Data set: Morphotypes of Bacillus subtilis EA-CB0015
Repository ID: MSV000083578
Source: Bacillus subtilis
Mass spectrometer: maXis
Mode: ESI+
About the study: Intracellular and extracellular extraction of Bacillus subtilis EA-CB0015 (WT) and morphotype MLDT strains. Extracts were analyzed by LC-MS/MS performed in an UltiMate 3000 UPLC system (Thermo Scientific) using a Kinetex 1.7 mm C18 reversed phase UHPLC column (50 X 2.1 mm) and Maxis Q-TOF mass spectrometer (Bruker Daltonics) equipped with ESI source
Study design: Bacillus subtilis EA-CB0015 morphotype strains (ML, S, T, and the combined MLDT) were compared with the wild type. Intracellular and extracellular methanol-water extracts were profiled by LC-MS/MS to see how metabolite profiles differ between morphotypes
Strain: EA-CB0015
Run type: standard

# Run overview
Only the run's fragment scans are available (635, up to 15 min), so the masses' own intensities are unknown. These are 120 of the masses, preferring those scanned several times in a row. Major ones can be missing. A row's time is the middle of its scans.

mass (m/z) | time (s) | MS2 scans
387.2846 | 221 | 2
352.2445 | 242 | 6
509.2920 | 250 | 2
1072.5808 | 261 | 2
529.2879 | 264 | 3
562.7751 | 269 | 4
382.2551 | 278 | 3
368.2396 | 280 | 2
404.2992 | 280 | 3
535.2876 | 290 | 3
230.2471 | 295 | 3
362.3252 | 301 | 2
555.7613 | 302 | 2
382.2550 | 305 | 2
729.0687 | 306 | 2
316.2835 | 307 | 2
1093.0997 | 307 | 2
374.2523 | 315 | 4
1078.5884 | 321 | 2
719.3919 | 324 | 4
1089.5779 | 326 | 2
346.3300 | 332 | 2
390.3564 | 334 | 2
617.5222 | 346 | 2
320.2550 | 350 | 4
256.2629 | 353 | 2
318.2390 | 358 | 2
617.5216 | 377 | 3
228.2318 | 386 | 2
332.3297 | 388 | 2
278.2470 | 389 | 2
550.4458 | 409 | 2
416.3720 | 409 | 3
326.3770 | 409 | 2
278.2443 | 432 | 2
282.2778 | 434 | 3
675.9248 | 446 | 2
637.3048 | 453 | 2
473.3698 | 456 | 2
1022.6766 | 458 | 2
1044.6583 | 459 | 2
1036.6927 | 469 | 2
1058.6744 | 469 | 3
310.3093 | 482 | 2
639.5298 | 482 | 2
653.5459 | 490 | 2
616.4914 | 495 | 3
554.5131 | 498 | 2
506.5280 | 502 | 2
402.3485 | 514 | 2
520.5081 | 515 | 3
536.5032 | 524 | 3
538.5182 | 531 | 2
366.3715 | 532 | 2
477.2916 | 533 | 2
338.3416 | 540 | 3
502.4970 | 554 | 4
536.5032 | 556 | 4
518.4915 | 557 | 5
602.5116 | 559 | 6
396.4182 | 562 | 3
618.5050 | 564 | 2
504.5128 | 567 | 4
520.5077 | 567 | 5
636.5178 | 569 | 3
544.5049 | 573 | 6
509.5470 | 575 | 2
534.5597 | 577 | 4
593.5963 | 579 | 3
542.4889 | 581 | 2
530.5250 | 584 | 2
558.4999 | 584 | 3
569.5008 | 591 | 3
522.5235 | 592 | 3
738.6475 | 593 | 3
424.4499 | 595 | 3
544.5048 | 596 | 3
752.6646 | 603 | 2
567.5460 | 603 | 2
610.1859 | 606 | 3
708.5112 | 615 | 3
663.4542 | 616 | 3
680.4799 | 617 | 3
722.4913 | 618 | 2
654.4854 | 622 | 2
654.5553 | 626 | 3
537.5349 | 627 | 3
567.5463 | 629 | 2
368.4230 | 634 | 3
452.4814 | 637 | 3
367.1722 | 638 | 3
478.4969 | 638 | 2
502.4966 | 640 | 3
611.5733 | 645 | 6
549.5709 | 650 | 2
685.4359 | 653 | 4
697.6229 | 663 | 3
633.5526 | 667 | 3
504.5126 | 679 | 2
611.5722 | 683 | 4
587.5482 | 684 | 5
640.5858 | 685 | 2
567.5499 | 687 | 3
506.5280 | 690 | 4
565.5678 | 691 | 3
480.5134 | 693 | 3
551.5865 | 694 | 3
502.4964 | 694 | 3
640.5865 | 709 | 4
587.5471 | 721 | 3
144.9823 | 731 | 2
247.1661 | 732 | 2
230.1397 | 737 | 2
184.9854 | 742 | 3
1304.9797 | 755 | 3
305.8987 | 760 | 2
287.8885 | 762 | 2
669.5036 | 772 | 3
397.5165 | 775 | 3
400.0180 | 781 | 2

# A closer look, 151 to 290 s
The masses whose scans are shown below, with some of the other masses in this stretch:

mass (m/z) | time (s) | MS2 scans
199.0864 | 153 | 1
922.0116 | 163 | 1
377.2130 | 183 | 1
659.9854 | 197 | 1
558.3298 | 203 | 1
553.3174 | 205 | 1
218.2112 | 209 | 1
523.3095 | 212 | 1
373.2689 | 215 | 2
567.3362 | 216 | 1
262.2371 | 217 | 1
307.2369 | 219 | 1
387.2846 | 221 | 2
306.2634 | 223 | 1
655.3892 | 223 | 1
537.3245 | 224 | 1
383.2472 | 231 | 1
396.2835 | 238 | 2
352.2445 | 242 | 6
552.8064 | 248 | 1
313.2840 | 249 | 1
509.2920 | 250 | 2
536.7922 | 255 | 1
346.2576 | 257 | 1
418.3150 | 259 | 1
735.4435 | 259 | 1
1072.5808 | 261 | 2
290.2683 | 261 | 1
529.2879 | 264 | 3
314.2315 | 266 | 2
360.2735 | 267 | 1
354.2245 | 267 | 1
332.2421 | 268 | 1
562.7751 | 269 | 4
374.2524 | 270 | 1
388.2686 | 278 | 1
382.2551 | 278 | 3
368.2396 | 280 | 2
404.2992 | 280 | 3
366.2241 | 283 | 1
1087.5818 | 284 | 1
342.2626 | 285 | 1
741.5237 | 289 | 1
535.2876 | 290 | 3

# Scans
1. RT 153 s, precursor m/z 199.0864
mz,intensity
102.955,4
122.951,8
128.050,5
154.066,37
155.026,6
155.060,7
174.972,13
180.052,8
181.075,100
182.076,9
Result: Ion formula probably C12H11N2O+. The call may need more than this one scan.

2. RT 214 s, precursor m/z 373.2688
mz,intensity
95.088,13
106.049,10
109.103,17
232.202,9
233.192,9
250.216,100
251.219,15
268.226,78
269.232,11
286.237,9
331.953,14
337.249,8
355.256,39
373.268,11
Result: Ion formula probably C19H37N2O5+. Estimated probability 0.70. Class: Carboxylic acids and derivatives.
Assigned peaks: 106.049 = C3H8NO3+; 109.103 = C8H13+; 233.192 = C16H25O+; 250.216 = C16H28NO+; 268.226 = C16H30NO2+; 286.237 = C16H32NO3+ loss of C3H5NO2; 337.249 = C19H33N2O3+ loss of 2 H2O; 373.268 = C19H37N2O5+ precursor
Structure candidates for C19H36N2O5 [M+H]+, most likely first: Lipoxamycin, CC(C)CCCC(=O)CCCCCCC(=O)CCN(O)C(=O)C(N)CO (0.39); 2-amino-N-(3,10-dioxohexadecyl)-N,3-dihydroxypropanamide, CCCCCCC(=O)CCCCCCC(=O)CCN(O)C(=O)C(N)CO (0.10); other (0.51)

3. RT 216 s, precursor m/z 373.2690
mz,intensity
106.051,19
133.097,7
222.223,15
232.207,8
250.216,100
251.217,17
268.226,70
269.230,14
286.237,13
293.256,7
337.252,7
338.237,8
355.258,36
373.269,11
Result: Ion formula probably C19H37N2O5+. Estimated probability 0.70. Class: Carboxylic acids and derivatives.
Assigned peaks: 106.051 = C3H8NO3+; 133.097 = C5H13N2O2+; 222.223 = C15H28N+; 232.207 = C16H26N+; 250.216 = C16H28NO+; 268.226 = C16H30NO2+; 286.237 = C16H32NO3+ loss of C3H5NO2; 337.252 = C19H33N2O3+ loss of 2 H2O; 355.258 = C19H35N2O4+ loss of H2O; 373.269 = C19H37N2O5+ precursor
Structure candidates for C19H36N2O5 [M+H]+, most likely first: Lipoxamycin, CC(C)CCCC(=O)CCCCCCC(=O)CCN(O)C(=O)C(N)CO (0.39); 2-amino-N-(3,10-dioxohexadecyl)-N,3-dihydroxypropanamide, CCCCCCC(=O)CCCCCCC(=O)CCN(O)C(=O)C(N)CO (0.10); other (0.51)

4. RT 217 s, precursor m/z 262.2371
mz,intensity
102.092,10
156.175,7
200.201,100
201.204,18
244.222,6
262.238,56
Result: Tentatively 2-[2-(2-hydroxyethoxy)ethyl-octylamino]ethanol, CCCCCCCCN(CCO)CCOCCO (C14H31NO3, [M+H]+). Estimated probability 0.59. Class: Organonitrogen compounds.
Assigned peaks: 102.092 = C5H12NO+; 156.175 = C10H22N+; 200.201 = C12H26NO+ loss of C2H6O2; 262.238 = C14H32NO3+ precursor
Structure candidates for C14H31NO3 [M+H]+, most likely first: 2-[2-(2-hydroxyethoxy)ethyl-octylamino]ethanol, CCCCCCCCN(CCO)CCOCCO (0.59); other (0.41)

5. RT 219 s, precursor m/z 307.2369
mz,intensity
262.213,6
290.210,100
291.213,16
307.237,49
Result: Ion formula C18H31N2O2+; adduct and structure open. This scan alone may not settle the call. Estimated probability 0.98.
Assigned peaks: 290.210 = C18H28NO2+ loss of NH3; 307.237 = C18H31N2O2+ precursor

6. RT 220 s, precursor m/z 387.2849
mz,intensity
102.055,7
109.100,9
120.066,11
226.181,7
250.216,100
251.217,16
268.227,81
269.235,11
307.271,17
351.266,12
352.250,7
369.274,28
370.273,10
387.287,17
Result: C20H39N2O5+; most likely C20H38N2O5 as [M+H]+. No structure assigned. Estimated probability 0.94.
Assigned peaks: 102.055 = C4H8NO2+; 109.100 = C8H13+; 120.066 = C4H10NO3+; 226.181 = C13H24NO2+; 250.216 = C16H28NO+; 268.227 = C16H30NO2+; 351.266 = C20H35N2O3+ loss of 2 H2O; 352.250 = C20H34NO4+ loss of H2O + NH3; 369.274 = C20H37N2O4+ loss of H2O; 387.287 = C20H39N2O5+ precursor

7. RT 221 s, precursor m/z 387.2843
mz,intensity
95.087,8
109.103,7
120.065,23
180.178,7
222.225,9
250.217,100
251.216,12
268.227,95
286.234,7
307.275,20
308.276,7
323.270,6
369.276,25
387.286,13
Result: C20H39N2O5+; most likely C20H38N2O5 as [M+H]+. No structure assigned. This scan alone may not settle the call. Estimated probability 0.90.
Assigned peaks: 95.087 = C7H11+; 109.103 = C8H13+; 120.065 = C4H10NO3+; 250.217 = C16H28NO+; 268.227 = C16H30NO2+; 307.275 = C19H35N2O+ loss of CH4O4; 323.270 = C19H35N2O2+ loss of CH2O2 + H2O; 369.276 = C20H37N2O4+ loss of H2O; 387.286 = C20H39N2O5+ precursor

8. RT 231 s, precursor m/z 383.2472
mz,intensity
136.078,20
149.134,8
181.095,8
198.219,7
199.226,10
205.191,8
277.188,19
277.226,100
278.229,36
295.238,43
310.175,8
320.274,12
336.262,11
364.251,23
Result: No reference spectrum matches. Formula: undetermined. Small ions: 149.134 C11H17+.

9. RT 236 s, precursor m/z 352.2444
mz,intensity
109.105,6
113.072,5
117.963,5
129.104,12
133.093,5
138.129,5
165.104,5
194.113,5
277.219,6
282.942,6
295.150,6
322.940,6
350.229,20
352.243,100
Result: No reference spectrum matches. Formula: undetermined. Small ions: 138.129 C9H16N+, 113.072 C5H9N2O+.

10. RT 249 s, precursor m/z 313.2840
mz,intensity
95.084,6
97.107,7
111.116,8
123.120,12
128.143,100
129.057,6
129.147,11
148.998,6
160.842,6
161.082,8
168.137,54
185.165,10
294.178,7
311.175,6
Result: Ion formula probably C18H37N2O2+. Estimated probability 0.59.
Assigned peaks: 111.116 = C8H15+; 128.143 = C8H18N+; 185.165 = C10H21N2O+

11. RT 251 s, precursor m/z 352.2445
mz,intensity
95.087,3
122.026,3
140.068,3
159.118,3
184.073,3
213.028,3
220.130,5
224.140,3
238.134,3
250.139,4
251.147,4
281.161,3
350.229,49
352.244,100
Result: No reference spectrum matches. Formula: undetermined. Small ions: 159.118 C12H15+, 95.087 C7H11+.

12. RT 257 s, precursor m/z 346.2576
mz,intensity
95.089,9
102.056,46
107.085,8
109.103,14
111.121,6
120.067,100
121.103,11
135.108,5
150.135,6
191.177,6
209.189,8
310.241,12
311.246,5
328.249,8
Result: C18H36NO5+; most likely C18H35NO5 as [M+H]+. No structure assigned. Estimated probability 0.92. Class: Carboxylic acids and derivatives.
Assigned peaks: 102.056 = C4H8NO2+; 107.085 = C8H11+; 109.103 = C8H13+; 120.067 = C4H10NO3+; 209.189 = C14H25O+; 310.241 = C18H32NO3+ loss of 2 H2O; 328.249 = C18H34NO4+ loss of H2O

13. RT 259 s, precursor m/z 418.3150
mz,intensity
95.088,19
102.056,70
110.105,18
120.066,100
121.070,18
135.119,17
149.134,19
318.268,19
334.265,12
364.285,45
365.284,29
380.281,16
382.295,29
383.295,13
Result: Ion formula probably C22H44NO6+. Estimated probability 0.81.
Assigned peaks: 102.056 = C4H8NO2+; 120.066 = C4H10NO3+; 149.134 = C11H17+; 318.268 = C17H36NO4+; 364.285 = C22H38NO3+ loss of 3 H2O; 382.295 = C22H40NO4+ loss of 2 H2O
Structure candidates for C22H43NO6 [M+H]+, most likely first: 2-(9,10-dihydroxyoctadecanoylamino)-3-hydroxybutanoic acid, CCCCCCCCC(O)C(O)CCCCCCCC(=O)NC(C(=O)O)C(C)O (0.38); other (0.62)

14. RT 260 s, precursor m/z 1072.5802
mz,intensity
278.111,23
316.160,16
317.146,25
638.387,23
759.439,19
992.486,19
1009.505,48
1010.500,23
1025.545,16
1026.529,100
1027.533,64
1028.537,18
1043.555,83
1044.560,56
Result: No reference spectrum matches. Formula: undetermined. Mass differences fit C2H4 to 1044.560, C2H7N to 1027.533.

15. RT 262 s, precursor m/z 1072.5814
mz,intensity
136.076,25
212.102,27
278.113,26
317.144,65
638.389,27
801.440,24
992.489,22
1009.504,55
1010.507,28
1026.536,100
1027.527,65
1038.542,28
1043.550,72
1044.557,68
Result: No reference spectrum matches. Formula: undetermined. Mass differences fit C2H4 to 1044.557, C2H7N to 1027.527.

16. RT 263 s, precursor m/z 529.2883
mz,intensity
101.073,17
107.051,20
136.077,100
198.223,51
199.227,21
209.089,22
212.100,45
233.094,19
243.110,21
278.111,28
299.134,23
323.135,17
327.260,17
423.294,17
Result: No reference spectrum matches. Formula: undetermined. Small ions: 136.077 C8H10NO+. Commonly read as 136.077 (tyrosine immonium), though other structures fit.

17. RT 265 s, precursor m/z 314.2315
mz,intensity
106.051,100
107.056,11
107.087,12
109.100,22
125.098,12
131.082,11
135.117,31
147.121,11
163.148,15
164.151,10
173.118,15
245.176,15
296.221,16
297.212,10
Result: Ion formula C17H32NO4+; adduct and structure open. Estimated probability 0.99.
Assigned peaks: 106.051 = C3H8NO3+; 135.117 = C10H15+; 163.148 = C12H19+; 173.118 = C9H17O3+; 245.176 = C13H25O4+ loss of C4H7N; 296.221 = C17H30NO3+ loss of H2O

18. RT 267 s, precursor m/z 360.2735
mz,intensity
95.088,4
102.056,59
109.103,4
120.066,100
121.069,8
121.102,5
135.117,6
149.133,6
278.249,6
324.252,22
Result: C19H38NO5+; most likely C19H37NO5 as [M+H]+. No structure assigned. Estimated probability 0.96. Class: Carboxylic acids and derivatives.
Assigned peaks: 102.056 = C4H8NO2+; 120.066 = C4H10NO3+; 121.102 = C9H13+; 135.117 = C10H15+; 149.133 = C11H17+; 278.249 = C18H32NO+; 324.252 = C19H34NO3+ loss of 2 H2O
Structure candidates for C19H37NO5 [M+H]+, most likely first: CC(O)C(NC(=O)CCCCCCCCCCCCCCO)C(=O)O (in silico) (0.09); CCCCCCCCCCCCC(O)CC(=O)NC(C(=O)O)C(C)O (in silico) (0.05); 4-hydroxy-2-(3-hydroxypentadecanoylamino)butanoic acid, CCCCCCCCCCCCC(O)CC(=O)NC(CCO)C(=O)O (in silico) (0.03); other (0.83)

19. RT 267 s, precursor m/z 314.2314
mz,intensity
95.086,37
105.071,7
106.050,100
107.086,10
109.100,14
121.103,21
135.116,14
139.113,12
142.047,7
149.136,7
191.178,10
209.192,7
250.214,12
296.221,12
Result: Ion formula C17H32NO4+; adduct and structure open. Estimated probability 1.00. Class: Carboxylic acids and derivatives.
Assigned peaks: 95.086 = C7H11+; 105.071 = C8H9+; 106.050 = C3H8NO3+; 107.086 = C8H11+; 135.116 = C10H15+; 139.113 = C9H15O+; 209.192 = C14H25O+; 296.221 = C17H30NO3+ loss of H2O

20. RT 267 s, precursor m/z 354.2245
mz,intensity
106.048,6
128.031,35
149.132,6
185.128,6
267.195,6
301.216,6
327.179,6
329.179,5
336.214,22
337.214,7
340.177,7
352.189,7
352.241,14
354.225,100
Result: Ion formula C17H33NNaO5+; adduct and structure open. Another ion of the same compound would help confirm this.

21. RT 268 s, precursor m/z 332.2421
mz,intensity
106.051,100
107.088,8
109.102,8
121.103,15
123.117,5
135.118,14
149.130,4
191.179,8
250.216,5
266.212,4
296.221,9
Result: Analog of FA 14:1 amide of serine; mass difference +18.0106, +H2O. (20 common, 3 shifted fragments) Ion formula C17H34NO5+. Probably water added: a hydrated form, or a less dehydrated ion of the same compound; the site is not known. The link is tentative.
Assigned peaks: 106.051 = C3H8NO3+; 109.102 = C8H13+; 123.117 = C9H15+; 135.118 = C10H15+; 191.179 = C14H23+; 250.216 = C16H28NO+; 296.221 = C17H30NO3+ loss of 2 H2O

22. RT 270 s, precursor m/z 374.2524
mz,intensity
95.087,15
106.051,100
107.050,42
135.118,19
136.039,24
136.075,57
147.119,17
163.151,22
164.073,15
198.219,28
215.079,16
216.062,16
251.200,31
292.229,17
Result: Ion formula probably C19H36NO6+. The call may need more than this one scan. Estimated probability 0.68.
Assigned peaks: 95.087 = C7H11+; 107.050 = C7H7O+; 135.118 = C10H15+; 147.119 = C11H15+; 251.200 = C16H27O2+; 292.229 = C18H30NO2+

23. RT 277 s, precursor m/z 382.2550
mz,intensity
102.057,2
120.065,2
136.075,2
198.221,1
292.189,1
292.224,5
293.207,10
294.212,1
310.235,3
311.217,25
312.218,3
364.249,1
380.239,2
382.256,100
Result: C19H37NNaO5+; most likely C19H37NO5 as [M+Na]+. No structure assigned. Estimated probability 0.84. Class: Carboxylic acids and derivatives. This scan alone may not settle the call.
Assigned peaks: 120.065 = C4H10NO3+; 198.221 = C13H28N+; 292.224 = C16H31NNaO2+ loss of C3H6O3; 293.207 = C16H30NaO3+ loss of C3H7NO2; 310.235 = C16H33NNaO3+ loss of C3H4O2; 311.217 = C16H32NaO4+ loss of C3H5NO; 364.249 = C19H35NNaO4+ loss of H2O; 382.256 = C19H37NNaO5+ precursor
Structure candidates for C19H37NO5 [M+Na]+, most likely first: CCCCCCCCCCCCC(O)CC(=O)NC(C(=O)O)C(C)O (in silico) (0.15); other (0.85)

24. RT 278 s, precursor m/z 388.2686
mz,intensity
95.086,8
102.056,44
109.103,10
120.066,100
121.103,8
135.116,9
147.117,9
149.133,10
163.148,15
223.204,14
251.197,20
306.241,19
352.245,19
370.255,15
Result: Ion formula probably C20H38NO6+. Estimated probability 0.66.
Assigned peaks: 95.086 = C7H11+; 102.056 = C4H8NO2+; 109.103 = C8H13+; 120.066 = C4H10NO3+; 135.116 = C10H15+; 147.117 = C11H15+; 149.133 = C11H17+; 163.148 = C12H19+
Structure candidates for C20H37NO6 [M+H]+, most likely first: CC(O)C(NC(=O)CCCCCCCCCCCCCCC(=O)O)C(=O)O (in silico) (0.16); other (0.84)

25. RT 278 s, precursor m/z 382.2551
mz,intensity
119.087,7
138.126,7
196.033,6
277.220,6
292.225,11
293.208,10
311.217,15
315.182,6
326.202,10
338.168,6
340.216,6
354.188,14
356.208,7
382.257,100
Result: Ion formula C19H37NNaO5+; adduct and structure open. This scan alone may not settle the call.

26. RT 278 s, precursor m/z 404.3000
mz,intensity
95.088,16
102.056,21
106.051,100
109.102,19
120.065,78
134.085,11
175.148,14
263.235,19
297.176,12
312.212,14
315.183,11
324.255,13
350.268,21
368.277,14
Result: Ion formula C21H42NO6+; adduct and structure open. Estimated probability 0.90.
Assigned peaks: 102.056 = C4H8NO2+; 106.051 = C3H8NO3+; 109.102 = C8H13+; 120.065 = C4H10NO3+; 175.148 = C13H19+; 324.255 = C19H34NO3+; 350.268 = C21H36NO3+ loss of 3 H2O
Structure candidates for C21H41NO6 [M+H]+, most likely first: 2-(9,10-dihydroxyoctadecanoylamino)-3-hydroxypropanoic acid, CCCCCCCCC(O)C(O)CCCCCCCC(=O)NC(CO)C(=O)O (0.15); Mycestericin B, CCCCCCC(O)CCCCCCC=CCC(O)C(O)C(N)(CO)C(=O)O (0.06); other (0.79)

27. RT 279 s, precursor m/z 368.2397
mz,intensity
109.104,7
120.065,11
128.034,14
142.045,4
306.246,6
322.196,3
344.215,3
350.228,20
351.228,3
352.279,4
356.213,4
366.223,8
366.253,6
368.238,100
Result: Ion formula probably C18H35NNaO5+. Another ion of the same compound would help confirm this.

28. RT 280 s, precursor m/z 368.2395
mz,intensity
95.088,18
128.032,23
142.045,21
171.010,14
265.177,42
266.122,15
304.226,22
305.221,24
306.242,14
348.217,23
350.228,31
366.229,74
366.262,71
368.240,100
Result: Ion formula C18H35NNaO5+; adduct and structure open. Another ion of the same compound would help confirm this.

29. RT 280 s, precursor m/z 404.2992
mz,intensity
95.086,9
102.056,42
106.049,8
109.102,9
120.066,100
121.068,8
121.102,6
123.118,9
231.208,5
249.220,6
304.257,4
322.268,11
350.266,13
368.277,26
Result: C21H42NO6+; most likely C21H41NO6 as [M+H]+. No structure assigned. Estimated probability 0.82.
Assigned peaks: 95.086 = C7H11+; 102.056 = C4H8NO2+; 109.102 = C8H13+; 120.066 = C4H10NO3+; 121.102 = C9H13+; 123.118 = C9H15+

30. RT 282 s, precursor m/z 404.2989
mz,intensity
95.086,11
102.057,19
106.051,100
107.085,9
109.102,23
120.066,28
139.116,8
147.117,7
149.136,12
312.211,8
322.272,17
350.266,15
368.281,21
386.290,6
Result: Ion formula probably C21H42NO6+. Estimated probability 0.89.
Assigned peaks: 95.086 = C7H11+; 106.051 = C3H8NO3+; 107.085 = C8H11+; 109.102 = C8H13+; 120.066 = C4H10NO3+; 147.117 = C11H15+; 322.272 = C20H36NO2+; 368.281 = C21H38NO4+ loss of 2 H2O; 386.290 = C21H40NO5+ loss of H2O
Structure candidates for C21H41NO6 [M+H]+, most likely first: 2-(9,10-dihydroxyoctadecanoylamino)-3-hydroxypropanoic acid, CCCCCCCCC(O)C(O)CCCCCCCC(=O)NC(CO)C(=O)O (0.20); Mycestericin B, CCCCCCC(O)CCCCCCC=CCC(O)C(O)C(N)(CO)C(=O)O (0.05); CCCCCCC(=O)CCCCCCCCCC(O)C(O)C(N)(CO)C(=O)O (0.04); other (0.71)

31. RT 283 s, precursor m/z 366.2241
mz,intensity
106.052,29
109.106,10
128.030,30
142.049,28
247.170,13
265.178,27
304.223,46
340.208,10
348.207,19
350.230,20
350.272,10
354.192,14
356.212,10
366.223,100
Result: Ion formula probably C18H33NNaO5+. Another ion of the same compound would help confirm this.

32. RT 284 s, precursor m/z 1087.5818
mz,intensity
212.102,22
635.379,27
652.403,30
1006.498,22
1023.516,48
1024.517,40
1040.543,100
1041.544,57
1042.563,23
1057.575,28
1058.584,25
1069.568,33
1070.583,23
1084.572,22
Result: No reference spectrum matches. Formula: undetermined. Mass differences fit CH2O to 1057.575, CH3NO to 1042.563, C2H6O to 1041.544.

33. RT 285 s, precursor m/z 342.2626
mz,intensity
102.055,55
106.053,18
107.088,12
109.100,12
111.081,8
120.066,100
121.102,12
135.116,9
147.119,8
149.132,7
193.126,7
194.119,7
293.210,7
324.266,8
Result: Ion formula C19H36NO4+; adduct and structure open. Estimated probability 1.00. Class: Carboxylic acids and derivatives.
Assigned peaks: 102.055 = C4H8NO2+; 111.081 = C7H11O+; 120.066 = C4H10NO3+; 121.102 = C9H13+; 135.116 = C10H15+; 147.119 = C11H15+; 149.132 = C11H17+; 293.210 = C18H29O3+

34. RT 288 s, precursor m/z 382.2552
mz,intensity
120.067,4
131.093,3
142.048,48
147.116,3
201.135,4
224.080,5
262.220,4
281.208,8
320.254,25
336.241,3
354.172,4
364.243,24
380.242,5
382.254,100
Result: C19H37NNaO5+; most likely C19H37NO5 as [M+Na]+. No structure assigned. Estimated probability 0.97.
Assigned peaks: 120.067 = C4H10NO3+; 142.048 = C4H9NNaO3+; 147.116 = C11H15+; 281.208 = C15H30NaO3+; 382.254 = C19H37NNaO5+ precursor
Structure candidates for C19H37NO5 [M+Na]+, most likely first: CCCCCCCCCCCCC(O)CC(=O)NC(C(=O)O)C(C)O (in silico) (0.19); other (0.81)

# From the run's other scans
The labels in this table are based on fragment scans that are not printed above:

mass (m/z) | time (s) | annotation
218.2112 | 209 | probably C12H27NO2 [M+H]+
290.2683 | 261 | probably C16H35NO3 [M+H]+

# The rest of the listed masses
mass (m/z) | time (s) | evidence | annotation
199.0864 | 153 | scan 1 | tentatively C12H11N2O+
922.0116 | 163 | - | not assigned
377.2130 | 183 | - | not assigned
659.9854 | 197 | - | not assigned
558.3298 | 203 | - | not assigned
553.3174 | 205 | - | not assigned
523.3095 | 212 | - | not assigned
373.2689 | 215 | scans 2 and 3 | tentatively C19H37N2O5+
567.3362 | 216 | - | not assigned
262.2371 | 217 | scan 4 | tentatively 2-[2-(2-hydroxyethoxy)ethyl-octylamino]ethanol, C14H31NO3 [M+H]+, usually a lab contaminant
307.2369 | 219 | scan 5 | probably C18H31N2O2+
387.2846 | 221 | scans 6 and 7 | probably C20H38N2O5 [M+H]+
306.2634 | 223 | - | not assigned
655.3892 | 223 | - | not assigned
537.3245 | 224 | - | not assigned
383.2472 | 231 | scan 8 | not assigned
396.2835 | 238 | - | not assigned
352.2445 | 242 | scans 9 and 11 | not assigned
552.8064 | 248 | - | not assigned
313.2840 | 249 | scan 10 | tentatively C18H37N2O2+
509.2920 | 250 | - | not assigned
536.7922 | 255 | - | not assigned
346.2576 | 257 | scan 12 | probably C18H35NO5 [M+H]+
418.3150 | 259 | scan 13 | tentatively C22H44NO6+
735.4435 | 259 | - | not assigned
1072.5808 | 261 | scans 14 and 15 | not assigned
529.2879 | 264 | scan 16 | not assigned
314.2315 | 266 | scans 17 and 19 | C17H32NO4+
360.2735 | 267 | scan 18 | probably C19H37NO5 [M+H]+
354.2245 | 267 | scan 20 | probably C17H33NNaO5+
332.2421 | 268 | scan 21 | C17H34NO5+
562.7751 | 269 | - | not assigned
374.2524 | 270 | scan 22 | tentatively C19H36NO6+
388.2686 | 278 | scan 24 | tentatively C20H38NO6+
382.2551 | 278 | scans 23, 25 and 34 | probably C19H37NO5 [M+Na]+
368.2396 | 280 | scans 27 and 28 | tentatively C18H35NNaO5+
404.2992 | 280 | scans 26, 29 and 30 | probably C21H41NO6 [M+H]+
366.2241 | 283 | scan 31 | tentatively C18H33NNaO5+
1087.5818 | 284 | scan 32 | not assigned
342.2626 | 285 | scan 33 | C19H36NO4+
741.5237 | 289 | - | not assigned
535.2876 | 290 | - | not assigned